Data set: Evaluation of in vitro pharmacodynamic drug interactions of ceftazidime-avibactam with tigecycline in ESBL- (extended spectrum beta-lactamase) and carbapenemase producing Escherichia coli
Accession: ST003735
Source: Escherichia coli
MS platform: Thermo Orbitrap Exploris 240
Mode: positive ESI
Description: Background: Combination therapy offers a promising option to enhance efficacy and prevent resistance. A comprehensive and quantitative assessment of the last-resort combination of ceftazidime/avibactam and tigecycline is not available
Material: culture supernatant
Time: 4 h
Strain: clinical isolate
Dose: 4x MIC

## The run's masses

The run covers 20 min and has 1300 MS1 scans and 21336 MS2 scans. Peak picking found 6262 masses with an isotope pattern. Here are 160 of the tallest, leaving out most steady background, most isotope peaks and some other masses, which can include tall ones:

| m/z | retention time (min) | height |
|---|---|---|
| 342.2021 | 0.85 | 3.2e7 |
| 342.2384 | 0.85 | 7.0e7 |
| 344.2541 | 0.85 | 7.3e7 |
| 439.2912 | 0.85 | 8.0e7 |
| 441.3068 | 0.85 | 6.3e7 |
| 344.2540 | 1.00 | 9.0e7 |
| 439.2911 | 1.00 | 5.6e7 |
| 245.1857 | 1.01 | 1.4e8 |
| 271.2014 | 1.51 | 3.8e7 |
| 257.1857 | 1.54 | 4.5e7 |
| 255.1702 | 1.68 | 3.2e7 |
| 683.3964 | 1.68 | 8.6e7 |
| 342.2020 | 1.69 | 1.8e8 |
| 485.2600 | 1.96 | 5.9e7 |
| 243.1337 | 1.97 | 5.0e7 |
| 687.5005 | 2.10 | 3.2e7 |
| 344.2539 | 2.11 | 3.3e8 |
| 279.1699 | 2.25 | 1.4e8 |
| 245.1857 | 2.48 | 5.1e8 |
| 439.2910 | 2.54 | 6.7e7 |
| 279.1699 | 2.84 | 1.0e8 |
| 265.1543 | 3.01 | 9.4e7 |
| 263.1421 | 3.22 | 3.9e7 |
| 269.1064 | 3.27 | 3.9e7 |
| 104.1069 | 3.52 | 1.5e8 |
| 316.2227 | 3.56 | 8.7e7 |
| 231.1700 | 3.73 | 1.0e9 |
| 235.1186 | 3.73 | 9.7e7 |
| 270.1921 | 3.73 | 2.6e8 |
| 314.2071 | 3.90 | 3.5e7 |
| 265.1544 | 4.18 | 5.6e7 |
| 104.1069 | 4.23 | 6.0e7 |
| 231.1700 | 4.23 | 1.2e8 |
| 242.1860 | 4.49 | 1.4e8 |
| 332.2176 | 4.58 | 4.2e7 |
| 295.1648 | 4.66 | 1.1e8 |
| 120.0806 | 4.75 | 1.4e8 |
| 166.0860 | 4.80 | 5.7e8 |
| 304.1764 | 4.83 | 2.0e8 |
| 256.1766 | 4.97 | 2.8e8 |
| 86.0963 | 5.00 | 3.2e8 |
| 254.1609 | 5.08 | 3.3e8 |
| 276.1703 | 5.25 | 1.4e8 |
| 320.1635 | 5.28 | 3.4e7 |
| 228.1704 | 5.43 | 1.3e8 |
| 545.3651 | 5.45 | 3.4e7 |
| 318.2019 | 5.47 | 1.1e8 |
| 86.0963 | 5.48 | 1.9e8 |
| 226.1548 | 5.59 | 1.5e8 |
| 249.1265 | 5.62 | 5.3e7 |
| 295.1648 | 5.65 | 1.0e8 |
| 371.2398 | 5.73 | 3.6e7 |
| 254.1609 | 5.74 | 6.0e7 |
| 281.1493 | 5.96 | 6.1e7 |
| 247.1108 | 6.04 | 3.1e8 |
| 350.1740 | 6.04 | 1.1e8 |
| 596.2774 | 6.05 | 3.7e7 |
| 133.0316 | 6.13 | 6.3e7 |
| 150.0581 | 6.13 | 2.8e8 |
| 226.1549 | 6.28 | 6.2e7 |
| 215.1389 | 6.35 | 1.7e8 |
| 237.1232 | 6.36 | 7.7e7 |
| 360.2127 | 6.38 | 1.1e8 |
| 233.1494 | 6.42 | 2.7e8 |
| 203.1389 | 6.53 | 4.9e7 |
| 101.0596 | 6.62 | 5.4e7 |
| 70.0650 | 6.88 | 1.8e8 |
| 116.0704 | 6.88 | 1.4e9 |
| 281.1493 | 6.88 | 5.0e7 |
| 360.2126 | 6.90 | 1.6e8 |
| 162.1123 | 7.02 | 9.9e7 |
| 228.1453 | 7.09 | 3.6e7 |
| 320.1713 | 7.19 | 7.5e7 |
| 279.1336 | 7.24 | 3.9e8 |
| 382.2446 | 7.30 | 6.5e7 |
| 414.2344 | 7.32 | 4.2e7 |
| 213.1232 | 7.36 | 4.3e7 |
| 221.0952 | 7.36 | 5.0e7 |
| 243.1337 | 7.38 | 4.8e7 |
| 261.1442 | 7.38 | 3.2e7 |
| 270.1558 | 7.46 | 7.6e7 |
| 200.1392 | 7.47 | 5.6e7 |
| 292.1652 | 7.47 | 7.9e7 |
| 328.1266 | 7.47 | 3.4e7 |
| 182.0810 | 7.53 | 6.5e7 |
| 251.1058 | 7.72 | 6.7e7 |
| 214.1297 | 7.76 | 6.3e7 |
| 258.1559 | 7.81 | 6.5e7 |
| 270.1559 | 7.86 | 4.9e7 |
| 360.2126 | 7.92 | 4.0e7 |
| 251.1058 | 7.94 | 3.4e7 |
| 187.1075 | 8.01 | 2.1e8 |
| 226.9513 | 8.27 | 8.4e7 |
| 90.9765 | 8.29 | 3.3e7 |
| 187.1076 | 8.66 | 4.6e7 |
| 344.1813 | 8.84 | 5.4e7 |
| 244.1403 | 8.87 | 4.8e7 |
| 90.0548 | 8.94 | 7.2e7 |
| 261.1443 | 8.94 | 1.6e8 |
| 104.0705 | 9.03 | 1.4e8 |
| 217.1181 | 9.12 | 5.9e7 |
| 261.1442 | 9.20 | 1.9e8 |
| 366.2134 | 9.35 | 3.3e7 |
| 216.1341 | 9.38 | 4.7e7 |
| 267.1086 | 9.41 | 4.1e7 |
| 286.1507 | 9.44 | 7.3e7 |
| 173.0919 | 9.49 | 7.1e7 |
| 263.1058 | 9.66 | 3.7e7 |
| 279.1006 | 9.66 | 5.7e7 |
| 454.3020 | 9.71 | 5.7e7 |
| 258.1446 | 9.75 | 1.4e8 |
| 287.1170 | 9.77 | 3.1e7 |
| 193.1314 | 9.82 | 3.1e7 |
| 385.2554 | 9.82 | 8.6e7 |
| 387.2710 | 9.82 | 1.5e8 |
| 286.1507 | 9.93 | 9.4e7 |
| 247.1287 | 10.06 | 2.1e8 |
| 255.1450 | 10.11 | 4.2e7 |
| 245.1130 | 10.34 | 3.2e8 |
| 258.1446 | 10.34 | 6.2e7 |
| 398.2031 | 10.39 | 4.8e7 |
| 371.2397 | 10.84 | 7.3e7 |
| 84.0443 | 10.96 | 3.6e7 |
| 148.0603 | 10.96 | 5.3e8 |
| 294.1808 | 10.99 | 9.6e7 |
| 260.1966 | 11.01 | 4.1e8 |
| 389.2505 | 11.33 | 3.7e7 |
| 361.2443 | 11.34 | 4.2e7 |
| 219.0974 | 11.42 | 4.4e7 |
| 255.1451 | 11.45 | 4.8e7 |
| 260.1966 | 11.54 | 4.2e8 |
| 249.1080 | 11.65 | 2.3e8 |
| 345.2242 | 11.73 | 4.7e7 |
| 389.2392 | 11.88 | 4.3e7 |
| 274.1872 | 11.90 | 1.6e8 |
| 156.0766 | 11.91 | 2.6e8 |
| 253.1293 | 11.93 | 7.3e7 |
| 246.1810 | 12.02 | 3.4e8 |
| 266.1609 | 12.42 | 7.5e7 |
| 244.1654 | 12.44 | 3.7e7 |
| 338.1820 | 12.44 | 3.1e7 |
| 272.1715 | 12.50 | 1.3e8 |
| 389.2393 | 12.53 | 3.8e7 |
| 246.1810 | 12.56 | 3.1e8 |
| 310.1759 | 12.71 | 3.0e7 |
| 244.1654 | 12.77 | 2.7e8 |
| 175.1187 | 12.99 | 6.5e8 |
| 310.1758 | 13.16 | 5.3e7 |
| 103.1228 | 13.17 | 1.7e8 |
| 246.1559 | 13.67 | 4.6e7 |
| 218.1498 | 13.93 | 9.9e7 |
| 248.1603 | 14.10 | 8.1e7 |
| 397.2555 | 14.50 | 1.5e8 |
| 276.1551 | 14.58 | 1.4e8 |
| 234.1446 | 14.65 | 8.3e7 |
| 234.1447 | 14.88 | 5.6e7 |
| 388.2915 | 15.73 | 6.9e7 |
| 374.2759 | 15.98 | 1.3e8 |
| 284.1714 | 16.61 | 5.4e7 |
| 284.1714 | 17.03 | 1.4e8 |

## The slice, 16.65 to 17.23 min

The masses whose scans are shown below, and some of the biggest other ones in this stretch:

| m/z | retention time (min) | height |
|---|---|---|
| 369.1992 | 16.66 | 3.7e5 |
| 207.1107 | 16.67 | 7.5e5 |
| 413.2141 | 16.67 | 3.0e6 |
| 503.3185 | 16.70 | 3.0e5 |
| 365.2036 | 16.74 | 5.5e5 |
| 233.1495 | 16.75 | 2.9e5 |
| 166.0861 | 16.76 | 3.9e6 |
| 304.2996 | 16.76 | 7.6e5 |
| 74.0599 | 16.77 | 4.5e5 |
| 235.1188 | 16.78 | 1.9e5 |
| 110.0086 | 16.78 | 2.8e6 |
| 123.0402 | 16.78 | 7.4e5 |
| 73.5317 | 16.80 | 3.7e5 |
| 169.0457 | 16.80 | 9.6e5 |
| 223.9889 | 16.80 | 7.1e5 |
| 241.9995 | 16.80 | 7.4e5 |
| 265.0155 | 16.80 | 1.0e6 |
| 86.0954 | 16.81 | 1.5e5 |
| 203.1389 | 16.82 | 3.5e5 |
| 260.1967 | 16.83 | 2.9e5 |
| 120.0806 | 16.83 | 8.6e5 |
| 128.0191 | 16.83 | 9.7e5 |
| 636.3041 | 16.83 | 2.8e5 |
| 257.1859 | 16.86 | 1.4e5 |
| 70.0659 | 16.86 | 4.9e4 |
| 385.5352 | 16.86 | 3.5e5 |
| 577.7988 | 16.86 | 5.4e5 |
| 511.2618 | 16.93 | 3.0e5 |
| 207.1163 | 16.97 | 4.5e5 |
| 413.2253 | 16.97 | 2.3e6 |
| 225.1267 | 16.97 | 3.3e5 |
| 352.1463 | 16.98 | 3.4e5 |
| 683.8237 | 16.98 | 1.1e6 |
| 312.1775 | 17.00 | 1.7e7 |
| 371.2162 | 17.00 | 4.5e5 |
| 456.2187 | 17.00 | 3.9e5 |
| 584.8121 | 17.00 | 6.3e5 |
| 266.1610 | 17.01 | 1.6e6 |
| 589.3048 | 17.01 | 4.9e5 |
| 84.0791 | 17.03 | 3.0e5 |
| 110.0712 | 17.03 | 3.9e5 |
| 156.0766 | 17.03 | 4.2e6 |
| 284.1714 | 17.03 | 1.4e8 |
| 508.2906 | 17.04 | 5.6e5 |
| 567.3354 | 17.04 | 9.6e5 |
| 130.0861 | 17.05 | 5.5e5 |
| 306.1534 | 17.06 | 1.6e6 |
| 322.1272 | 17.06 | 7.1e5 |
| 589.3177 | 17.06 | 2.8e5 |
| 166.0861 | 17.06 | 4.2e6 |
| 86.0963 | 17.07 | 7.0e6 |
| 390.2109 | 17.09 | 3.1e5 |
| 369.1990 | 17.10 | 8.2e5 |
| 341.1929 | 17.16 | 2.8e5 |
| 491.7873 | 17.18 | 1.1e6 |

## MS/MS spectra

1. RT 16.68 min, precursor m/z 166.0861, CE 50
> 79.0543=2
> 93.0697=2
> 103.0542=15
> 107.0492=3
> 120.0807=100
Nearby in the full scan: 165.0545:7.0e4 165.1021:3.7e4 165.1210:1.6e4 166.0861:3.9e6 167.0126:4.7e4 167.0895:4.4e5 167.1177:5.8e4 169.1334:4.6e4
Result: Phenylalanine, C9H11NO2, [M+H]+, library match (level 2). SMILES NC(Cc1ccccc1)C(=O)O. Class: Organic acids and derivatives / Carboxylic acids and derivatives.
Fragment ions:
79.0543 C6H7+ (loss of C3H5NO2)
93.0697 C7H9+ (loss of C2H3NO2)
103.0542 C8H7+ (loss of CH5NO2)
107.0492 C7H7O+ (loss of C2H5NO)
120.0807 C8H10N+ (loss of CH2O2)

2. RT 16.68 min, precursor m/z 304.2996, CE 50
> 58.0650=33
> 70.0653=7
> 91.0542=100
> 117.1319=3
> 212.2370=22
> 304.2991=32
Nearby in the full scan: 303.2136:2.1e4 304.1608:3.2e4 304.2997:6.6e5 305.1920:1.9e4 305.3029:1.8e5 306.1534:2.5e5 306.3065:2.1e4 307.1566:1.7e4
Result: The ion is C21H38N+. Likely class: Benzene and substituted derivatives.
Fragment ions:
58.0650 C3H8N+
70.0653 C4H8N+
91.0542 C7H7+
212.2370 C14H30N+ (loss of C7H8)
304.2991 C21H38N+ precursor

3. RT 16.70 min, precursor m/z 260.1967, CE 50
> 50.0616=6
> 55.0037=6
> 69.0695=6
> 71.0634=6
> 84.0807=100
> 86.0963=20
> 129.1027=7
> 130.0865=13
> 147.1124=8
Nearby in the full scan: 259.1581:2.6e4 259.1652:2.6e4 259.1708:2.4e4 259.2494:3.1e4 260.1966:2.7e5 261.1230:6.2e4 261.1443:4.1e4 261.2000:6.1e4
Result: Formula C12H25N3O3, ion [M+H]+. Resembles H-Lys-Leu-OH (C(=O)(O)C(CC(C)C)NC(=O)C(N)CCCCN) but not peak for peak; possibly an isomer. The spectrum does not separate it from Lysyl-Isoleucine (CCC(C)C(NC(=O)C(N)CCCCN)C(=O)O).
Fragment ions:
84.0807 C5H10N+ (loss of C7H16N2O3)
86.0963 C5H12N+ (loss of C7H14N2O3)
129.1027 C6H13N2O+ (loss of C6H13NO2)
130.0865 C6H12NO2+ (loss of C6H14N2O)
147.1124 C6H15N2O2+ (loss of C6H11NO)

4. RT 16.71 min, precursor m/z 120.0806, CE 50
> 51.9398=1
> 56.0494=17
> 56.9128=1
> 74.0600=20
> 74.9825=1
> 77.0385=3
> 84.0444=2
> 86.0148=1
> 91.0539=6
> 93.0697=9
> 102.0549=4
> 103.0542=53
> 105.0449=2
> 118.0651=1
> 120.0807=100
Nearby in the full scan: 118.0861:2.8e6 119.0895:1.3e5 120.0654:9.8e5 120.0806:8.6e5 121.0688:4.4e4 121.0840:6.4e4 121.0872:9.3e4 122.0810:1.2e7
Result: The ion is C8H10N+. May be an in-source fragment.
Fragment ions:
56.0494 C3H6N+ (loss of C5H4)
77.0385 C6H5+ (loss of C2H5N)
91.0539 C7H7+ (loss of CH3N)
93.0697 C7H9+ (loss of HCN)
103.0542 C8H7+ (loss of NH3)
120.0807 C8H10N+ precursor

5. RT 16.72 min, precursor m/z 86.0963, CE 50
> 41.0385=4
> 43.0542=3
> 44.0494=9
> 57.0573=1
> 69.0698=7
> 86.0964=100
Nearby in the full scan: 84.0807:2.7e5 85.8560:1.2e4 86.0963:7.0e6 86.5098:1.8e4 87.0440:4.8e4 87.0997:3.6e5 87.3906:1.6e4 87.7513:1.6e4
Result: The ion is C5H12N+. May be an in-source fragment.
Fragment ions:
41.0385 C3H5+ (loss of C2H7N)
43.0542 C3H7+ (loss of C2H5N)
44.0494 C2H6N+ (loss of C3H6)
69.0698 C5H9+ (loss of NH3)
86.0964 C5H12N+ precursor

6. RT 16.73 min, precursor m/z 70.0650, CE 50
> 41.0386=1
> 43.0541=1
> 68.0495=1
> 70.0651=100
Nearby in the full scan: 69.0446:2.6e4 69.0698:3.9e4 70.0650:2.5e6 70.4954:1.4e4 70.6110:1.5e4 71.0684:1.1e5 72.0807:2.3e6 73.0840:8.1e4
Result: The ion is C4H8N+.
Fragment ions:
41.0386 C3H5+ (loss of CH3N)
43.0541 C3H7+ (loss of HCN)
70.0651 C4H8N+ precursor

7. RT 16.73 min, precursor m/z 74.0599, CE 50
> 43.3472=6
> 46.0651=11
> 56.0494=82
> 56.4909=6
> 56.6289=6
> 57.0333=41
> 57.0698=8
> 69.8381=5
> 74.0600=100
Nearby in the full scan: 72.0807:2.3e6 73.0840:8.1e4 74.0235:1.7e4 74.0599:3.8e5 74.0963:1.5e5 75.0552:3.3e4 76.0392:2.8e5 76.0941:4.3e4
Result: The ion is C3H8NO+. May be an in-source fragment.
Fragment ions:
46.0651 C2H8N+ (loss of CO)
56.0494 C3H6N+ (loss of H2O)
57.0333 C3H5O+ (loss of NH3)
74.0600 C3H8NO+ precursor

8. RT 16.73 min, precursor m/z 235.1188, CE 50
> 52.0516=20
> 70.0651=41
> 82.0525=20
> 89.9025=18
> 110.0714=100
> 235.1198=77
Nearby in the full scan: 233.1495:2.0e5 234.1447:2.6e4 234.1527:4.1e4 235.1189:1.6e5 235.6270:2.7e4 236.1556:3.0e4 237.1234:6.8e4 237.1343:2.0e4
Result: C11H14N4O2, seen as [M+H]+; assigned to Cyclo(his-pro), O=C1C(Cc2cnc[nH]2)N=C(O)C2CCCN12. Likely class: Carboxylic acids and derivatives.
Fragment ions:
70.0651 C4H8N+ pyrrolinium (proline/pyrrolidine immonium)
110.0714 C5H8N3+ histidine immonium
235.1198 C11H15N4O2+ precursor
Possible structures for C11H14N4O2 [M+H]+ (probability):
Cyclo(his-pro), O=C1C(Cc2cnc[nH]2)N=C(O)C2CCCN12 (0.96)
not listed (0.04)

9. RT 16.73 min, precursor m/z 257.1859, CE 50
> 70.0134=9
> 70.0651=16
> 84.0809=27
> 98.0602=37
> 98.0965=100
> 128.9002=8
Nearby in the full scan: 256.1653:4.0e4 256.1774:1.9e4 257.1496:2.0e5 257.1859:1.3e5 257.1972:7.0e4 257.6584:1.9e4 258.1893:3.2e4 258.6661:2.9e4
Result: The ion is C13H25N2O3+.
Fragment ions:
70.0651 C4H8N+ (loss of C9H17NO3)
84.0809 C5H10N+ (loss of C8H15NO3)
98.0602 C5H8NO+ (loss of C8H17NO2)
98.0965 C6H12N+ (loss of C7H13NO3)

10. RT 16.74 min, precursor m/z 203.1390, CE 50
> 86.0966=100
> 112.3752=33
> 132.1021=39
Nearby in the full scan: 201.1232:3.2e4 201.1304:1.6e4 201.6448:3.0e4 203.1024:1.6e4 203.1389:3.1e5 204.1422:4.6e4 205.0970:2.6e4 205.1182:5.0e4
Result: Ion C9H19N2O3+, likely [M+H]+ of C9H18N2O3; structure open.
Fragment ions:
86.0966 C5H12N+ (loss of C4H7NO3)
132.1021 C6H14NO2+ (loss of C3H5NO)
Possible structures for C9H18N2O3 [M+H]+ (probability):
Ala-Leu, CC(C)CC(NC(=O)C(C)N)C(=O)O (0.39)
Ala-Ile, CCC(C)C(NC(=O)C(C)N)C(=O)O (0.10)
not listed (0.51)

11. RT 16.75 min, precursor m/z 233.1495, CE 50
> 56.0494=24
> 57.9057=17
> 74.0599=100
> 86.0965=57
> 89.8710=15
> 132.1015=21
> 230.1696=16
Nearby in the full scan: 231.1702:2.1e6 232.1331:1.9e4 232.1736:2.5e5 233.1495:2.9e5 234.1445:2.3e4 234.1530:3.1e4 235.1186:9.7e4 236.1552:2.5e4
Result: Ion C10H21N2O4+, likely [M+H]+ of C10H20N2O4; structure open. Likely class: Carboxylic acids and derivatives.
Fragment ions:
56.0494 C3H6N+ (loss of C7H15NO4)
74.0599 C3H8NO+ (loss of C7H13NO3)
86.0965 C5H12N+ (loss of C5H9NO4)
132.1015 C6H14NO2+ (loss of C4H7NO2)

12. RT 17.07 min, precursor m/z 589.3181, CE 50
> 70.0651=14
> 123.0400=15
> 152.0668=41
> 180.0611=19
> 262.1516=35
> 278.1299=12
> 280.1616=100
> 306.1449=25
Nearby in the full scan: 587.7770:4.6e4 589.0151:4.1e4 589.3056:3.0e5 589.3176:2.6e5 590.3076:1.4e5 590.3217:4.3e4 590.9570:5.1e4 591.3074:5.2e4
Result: Ion C24H42N10NaO6+, likely [2M+Na]+ of C12H21N5O3; structure open. Another ion of the same compound would help confirm this.
Fragment ions:
70.0651 C4H8N+
123.0400 C2H7N2O4+
152.0668 C3H10N3O4+
280.1616 C9H22N5O5+
306.1449 C15H20N3O4+

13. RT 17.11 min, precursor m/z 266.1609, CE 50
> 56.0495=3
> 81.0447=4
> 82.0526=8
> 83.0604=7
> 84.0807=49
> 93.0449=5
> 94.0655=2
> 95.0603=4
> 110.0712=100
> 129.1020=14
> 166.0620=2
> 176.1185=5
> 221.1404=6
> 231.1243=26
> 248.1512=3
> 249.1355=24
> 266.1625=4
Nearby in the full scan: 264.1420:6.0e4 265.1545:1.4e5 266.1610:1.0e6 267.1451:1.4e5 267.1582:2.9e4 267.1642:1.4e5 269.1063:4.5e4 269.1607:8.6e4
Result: The ion is C12H20N5O2+. Likely class: Carboxylic acids and derivatives.
Fragment ions:
83.0604 C4H7N2+ (loss of C8H13N3O2)
84.0807 C5H10N+ (loss of C7H10N4O2)
93.0449 C5H5N2+ (loss of C7H15N3O2)
110.0712 C5H8N3+ (loss of C7H12N2O2)
129.1020 C6H13N2O+ (loss of C6H7N3O)
176.1185 C10H14N3+ (loss of C2H6N2O2)
231.1243 C12H15N4O+ (loss of H2O + NH3)
266.1625 C12H20N5O2+ precursor

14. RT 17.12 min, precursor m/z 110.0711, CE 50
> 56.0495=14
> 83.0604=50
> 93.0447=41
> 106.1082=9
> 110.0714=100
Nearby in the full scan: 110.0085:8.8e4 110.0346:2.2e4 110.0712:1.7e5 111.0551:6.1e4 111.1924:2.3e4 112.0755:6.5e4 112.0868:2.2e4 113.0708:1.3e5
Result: Elutes with scan 13, whose fragments include this mass, so it may be a piece formed before the scan. Without that clue: The ion is C5H8N3+. May be an in-source fragment.
Fragment ions:
56.0495 C3H6N+ (loss of C2H2N2)
83.0604 C4H7N2+ (loss of HCN)
93.0447 C5H5N2+ (loss of NH3)
110.0714 C5H8N3+ precursor

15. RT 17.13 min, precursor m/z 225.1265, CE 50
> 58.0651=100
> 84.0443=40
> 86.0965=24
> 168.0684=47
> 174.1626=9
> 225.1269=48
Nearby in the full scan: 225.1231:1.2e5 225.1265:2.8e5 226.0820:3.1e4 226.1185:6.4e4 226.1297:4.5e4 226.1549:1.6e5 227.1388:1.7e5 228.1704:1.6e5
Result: The ion is C8H21N2O3S+. Likely class: Organic sulfonic acids and derivatives.
Fragment ions:
58.0651 C3H8N+ (loss of C5H13NO3S)
84.0443 C4H6NO+
86.0965 C5H12N+ (loss of C3H9NO3S)
168.0684 C5H14NO3S+ (loss of C3H7N)
225.1269 C8H21N2O3S+ precursor

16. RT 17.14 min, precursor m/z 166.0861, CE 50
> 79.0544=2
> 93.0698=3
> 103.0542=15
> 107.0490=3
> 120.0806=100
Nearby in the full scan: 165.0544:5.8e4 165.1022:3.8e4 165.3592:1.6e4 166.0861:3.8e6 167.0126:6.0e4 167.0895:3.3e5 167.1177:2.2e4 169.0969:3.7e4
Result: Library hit: Phenylalanine; C9H11NO2; [M+H]+; NC(Cc1ccccc1)C(=O)O.
Fragment ions:
79.0544 C6H7+ (loss of C3H5NO2)
93.0698 C7H9+ (loss of C2H3NO2)
103.0542 C8H7+ (loss of CH5NO2)
107.0490 C7H7O+ (loss of C2H5NO)
120.0806 C8H10N+ (loss of CH2O2)

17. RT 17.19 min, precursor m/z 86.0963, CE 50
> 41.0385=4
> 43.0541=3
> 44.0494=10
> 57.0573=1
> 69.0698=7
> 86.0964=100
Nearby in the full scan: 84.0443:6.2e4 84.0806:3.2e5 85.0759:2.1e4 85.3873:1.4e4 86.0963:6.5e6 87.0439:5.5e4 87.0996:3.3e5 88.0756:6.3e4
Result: The ion is C5H12N+. May be an in-source fragment.
Fragment ions:
41.0385 C3H5+ (loss of C2H7N)
43.0541 C3H7+ (loss of C2H5N)
44.0494 C2H6N+ (loss of C3H6)
69.0698 C5H9+ (loss of NH3)
86.0964 C5H12N+ precursor

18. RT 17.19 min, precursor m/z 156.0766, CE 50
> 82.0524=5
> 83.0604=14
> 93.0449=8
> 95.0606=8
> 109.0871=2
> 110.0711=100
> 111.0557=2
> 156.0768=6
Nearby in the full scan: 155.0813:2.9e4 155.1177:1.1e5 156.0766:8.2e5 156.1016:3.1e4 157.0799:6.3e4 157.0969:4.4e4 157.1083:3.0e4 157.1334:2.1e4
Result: Level 2: histidine | C6H9N3O2 | [M+H]+ | NC(Cc1cnc[nH]1)C(=O)O.
Fragment ions:
83.0604 C4H7N2+ (loss of C2H3NO2)
93.0449 C5H5N2+ (loss of CH5NO2)
95.0606 C5H7N2+ (loss of CH3NO2)
110.0711 C5H8N3+ histidine immonium
111.0557 C5H7N2O+ (loss of CH3NO)
156.0768 C6H10N3O2+ precursor

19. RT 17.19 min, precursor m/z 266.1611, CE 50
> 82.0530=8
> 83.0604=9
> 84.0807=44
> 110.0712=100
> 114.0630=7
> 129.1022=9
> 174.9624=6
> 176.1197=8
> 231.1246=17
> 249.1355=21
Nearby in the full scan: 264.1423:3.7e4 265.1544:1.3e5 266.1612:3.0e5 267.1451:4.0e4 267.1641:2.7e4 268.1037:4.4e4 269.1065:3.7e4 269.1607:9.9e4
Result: The ion is C12H20N5O2+. Likely class: Carboxylic acids and derivatives.
Fragment ions:
83.0604 C4H7N2+ (loss of C8H13N3O2)
84.0807 C5H10N+ (loss of C7H10N4O2)
110.0712 C5H8N3+ (loss of C7H12N2O2)
129.1022 C6H13N2O+ (loss of C6H7N3O)
231.1246 C12H15N4O+ (loss of H2O + NH3)

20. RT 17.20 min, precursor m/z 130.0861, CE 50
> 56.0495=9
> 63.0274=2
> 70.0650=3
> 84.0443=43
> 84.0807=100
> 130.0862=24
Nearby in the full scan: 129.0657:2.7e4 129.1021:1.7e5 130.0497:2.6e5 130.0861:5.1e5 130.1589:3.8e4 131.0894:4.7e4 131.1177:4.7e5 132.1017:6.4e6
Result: The ion is C6H12NO2+. Likely class: Carboxylic acids and derivatives.
Fragment ions:
56.0495 C3H6N+ (loss of C3H6O2)
84.0443 C4H6NO+ (loss of C2H6O)
84.0807 C5H10N+ (loss of CH2O2)
130.0862 C6H12NO2+ precursor

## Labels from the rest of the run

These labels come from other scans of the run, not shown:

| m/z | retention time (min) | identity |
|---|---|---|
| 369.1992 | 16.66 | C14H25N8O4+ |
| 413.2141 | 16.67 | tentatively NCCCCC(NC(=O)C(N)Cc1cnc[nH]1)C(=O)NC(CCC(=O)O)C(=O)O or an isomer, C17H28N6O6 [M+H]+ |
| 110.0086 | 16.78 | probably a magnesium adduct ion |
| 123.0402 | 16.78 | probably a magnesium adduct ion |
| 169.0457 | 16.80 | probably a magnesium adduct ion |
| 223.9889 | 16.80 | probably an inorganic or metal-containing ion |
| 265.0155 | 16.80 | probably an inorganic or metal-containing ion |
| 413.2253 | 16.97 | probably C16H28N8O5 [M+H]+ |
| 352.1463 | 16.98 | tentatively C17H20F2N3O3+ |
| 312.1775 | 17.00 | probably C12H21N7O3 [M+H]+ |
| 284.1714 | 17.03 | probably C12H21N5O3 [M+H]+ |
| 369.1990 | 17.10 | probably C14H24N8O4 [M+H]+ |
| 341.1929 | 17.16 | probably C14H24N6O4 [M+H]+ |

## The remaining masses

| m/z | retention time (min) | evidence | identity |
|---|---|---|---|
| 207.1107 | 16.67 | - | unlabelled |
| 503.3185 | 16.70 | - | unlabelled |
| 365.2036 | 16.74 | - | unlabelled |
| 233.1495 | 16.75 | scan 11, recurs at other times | probably C10H20N2O4 [M+H]+ (perhaps background, or a peak's tail) |
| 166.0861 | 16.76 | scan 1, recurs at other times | putatively Phenylalanine, C9H11NO2 [M+H]+ (perhaps background, or a peak's tail) |
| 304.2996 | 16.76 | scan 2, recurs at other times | C21H38N+ (perhaps background, or a peak's tail) |
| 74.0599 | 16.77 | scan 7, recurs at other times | C3H8NO+ (perhaps background, or a peak's tail) |
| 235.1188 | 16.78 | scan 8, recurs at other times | Cyclo(his-pro), C11H14N4O2 [M+H]+ (perhaps background, or a peak's tail) |
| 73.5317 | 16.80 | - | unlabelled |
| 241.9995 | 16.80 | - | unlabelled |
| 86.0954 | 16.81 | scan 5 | C5H12N+ |
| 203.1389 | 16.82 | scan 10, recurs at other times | probably C9H18N2O3 [M+H]+ (perhaps background, or a peak's tail) |
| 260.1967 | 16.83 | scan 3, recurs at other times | tentatively H-Lys-Leu-OH or an isomer, C12H25N3O3 [M+H]+ (perhaps background, or a peak's tail) |
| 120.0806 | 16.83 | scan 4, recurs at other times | C8H10N+ (perhaps background, or a peak's tail) |
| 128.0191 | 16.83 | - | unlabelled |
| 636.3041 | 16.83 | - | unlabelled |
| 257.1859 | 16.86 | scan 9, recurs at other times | C13H25N2O3+ (perhaps background, or a peak's tail) |
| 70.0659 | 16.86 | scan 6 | C4H8N+ |
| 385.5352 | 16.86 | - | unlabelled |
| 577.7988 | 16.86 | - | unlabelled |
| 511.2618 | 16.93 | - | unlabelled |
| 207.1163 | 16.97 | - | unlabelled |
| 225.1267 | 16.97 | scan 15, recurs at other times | C8H21N2O3S+ (perhaps background, or a peak's tail) |
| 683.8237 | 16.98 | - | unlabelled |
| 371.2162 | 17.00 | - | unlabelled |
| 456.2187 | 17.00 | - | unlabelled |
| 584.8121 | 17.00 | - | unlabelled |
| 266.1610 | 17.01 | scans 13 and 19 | C12H20N5O2+ |
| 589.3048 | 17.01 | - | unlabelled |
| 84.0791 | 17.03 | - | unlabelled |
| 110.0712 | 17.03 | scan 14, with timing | C5H8N3+, probably an in-source fragment of the molecule that gives 156.0766 (putatively histidine) |
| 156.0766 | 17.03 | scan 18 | putatively histidine, C6H9N3O2 [M+H]+ |
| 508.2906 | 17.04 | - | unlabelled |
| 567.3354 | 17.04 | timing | probably [2M+H]+ of the molecule that gives 589.3177 (C12H21N5O3) |
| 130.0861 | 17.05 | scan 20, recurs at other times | C6H12NO2+ (perhaps background, or a peak's tail) |
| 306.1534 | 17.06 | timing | probably [M+Na]+ of the molecule that gives 284.1714 (C12H21N5O3) |
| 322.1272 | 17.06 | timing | probably [M+K]+ of the molecule that gives 284.1714 (C12H21N5O3) |
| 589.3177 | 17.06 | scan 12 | probably C12H21N5O3 [2M+Na]+ |
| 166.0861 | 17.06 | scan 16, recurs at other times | putatively Phenylalanine, C9H11NO2 [M+H]+ (perhaps background, or a peak's tail) |
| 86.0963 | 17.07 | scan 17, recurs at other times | C5H12N+ (perhaps background, or a peak's tail) |
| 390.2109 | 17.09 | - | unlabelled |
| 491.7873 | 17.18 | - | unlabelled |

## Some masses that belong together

- At 17.03 min, 2 masses probably come from one molecule, putatively histidine (C6H9N3O2): 156.0766 [M+H]+ and 110.0712 fragment.
- At 17.03 min, 3 masses probably come from one molecule, C12H21N5O3: 284.1714 [M+H]+, 306.1534 [M+Na]+ and 322.1272 [M+K]+.
- At 17.06 min, 2 masses probably come from one molecule, C12H21N5O3: 589.3177 [2M+Na]+ and 567.3354 [2M+H]+.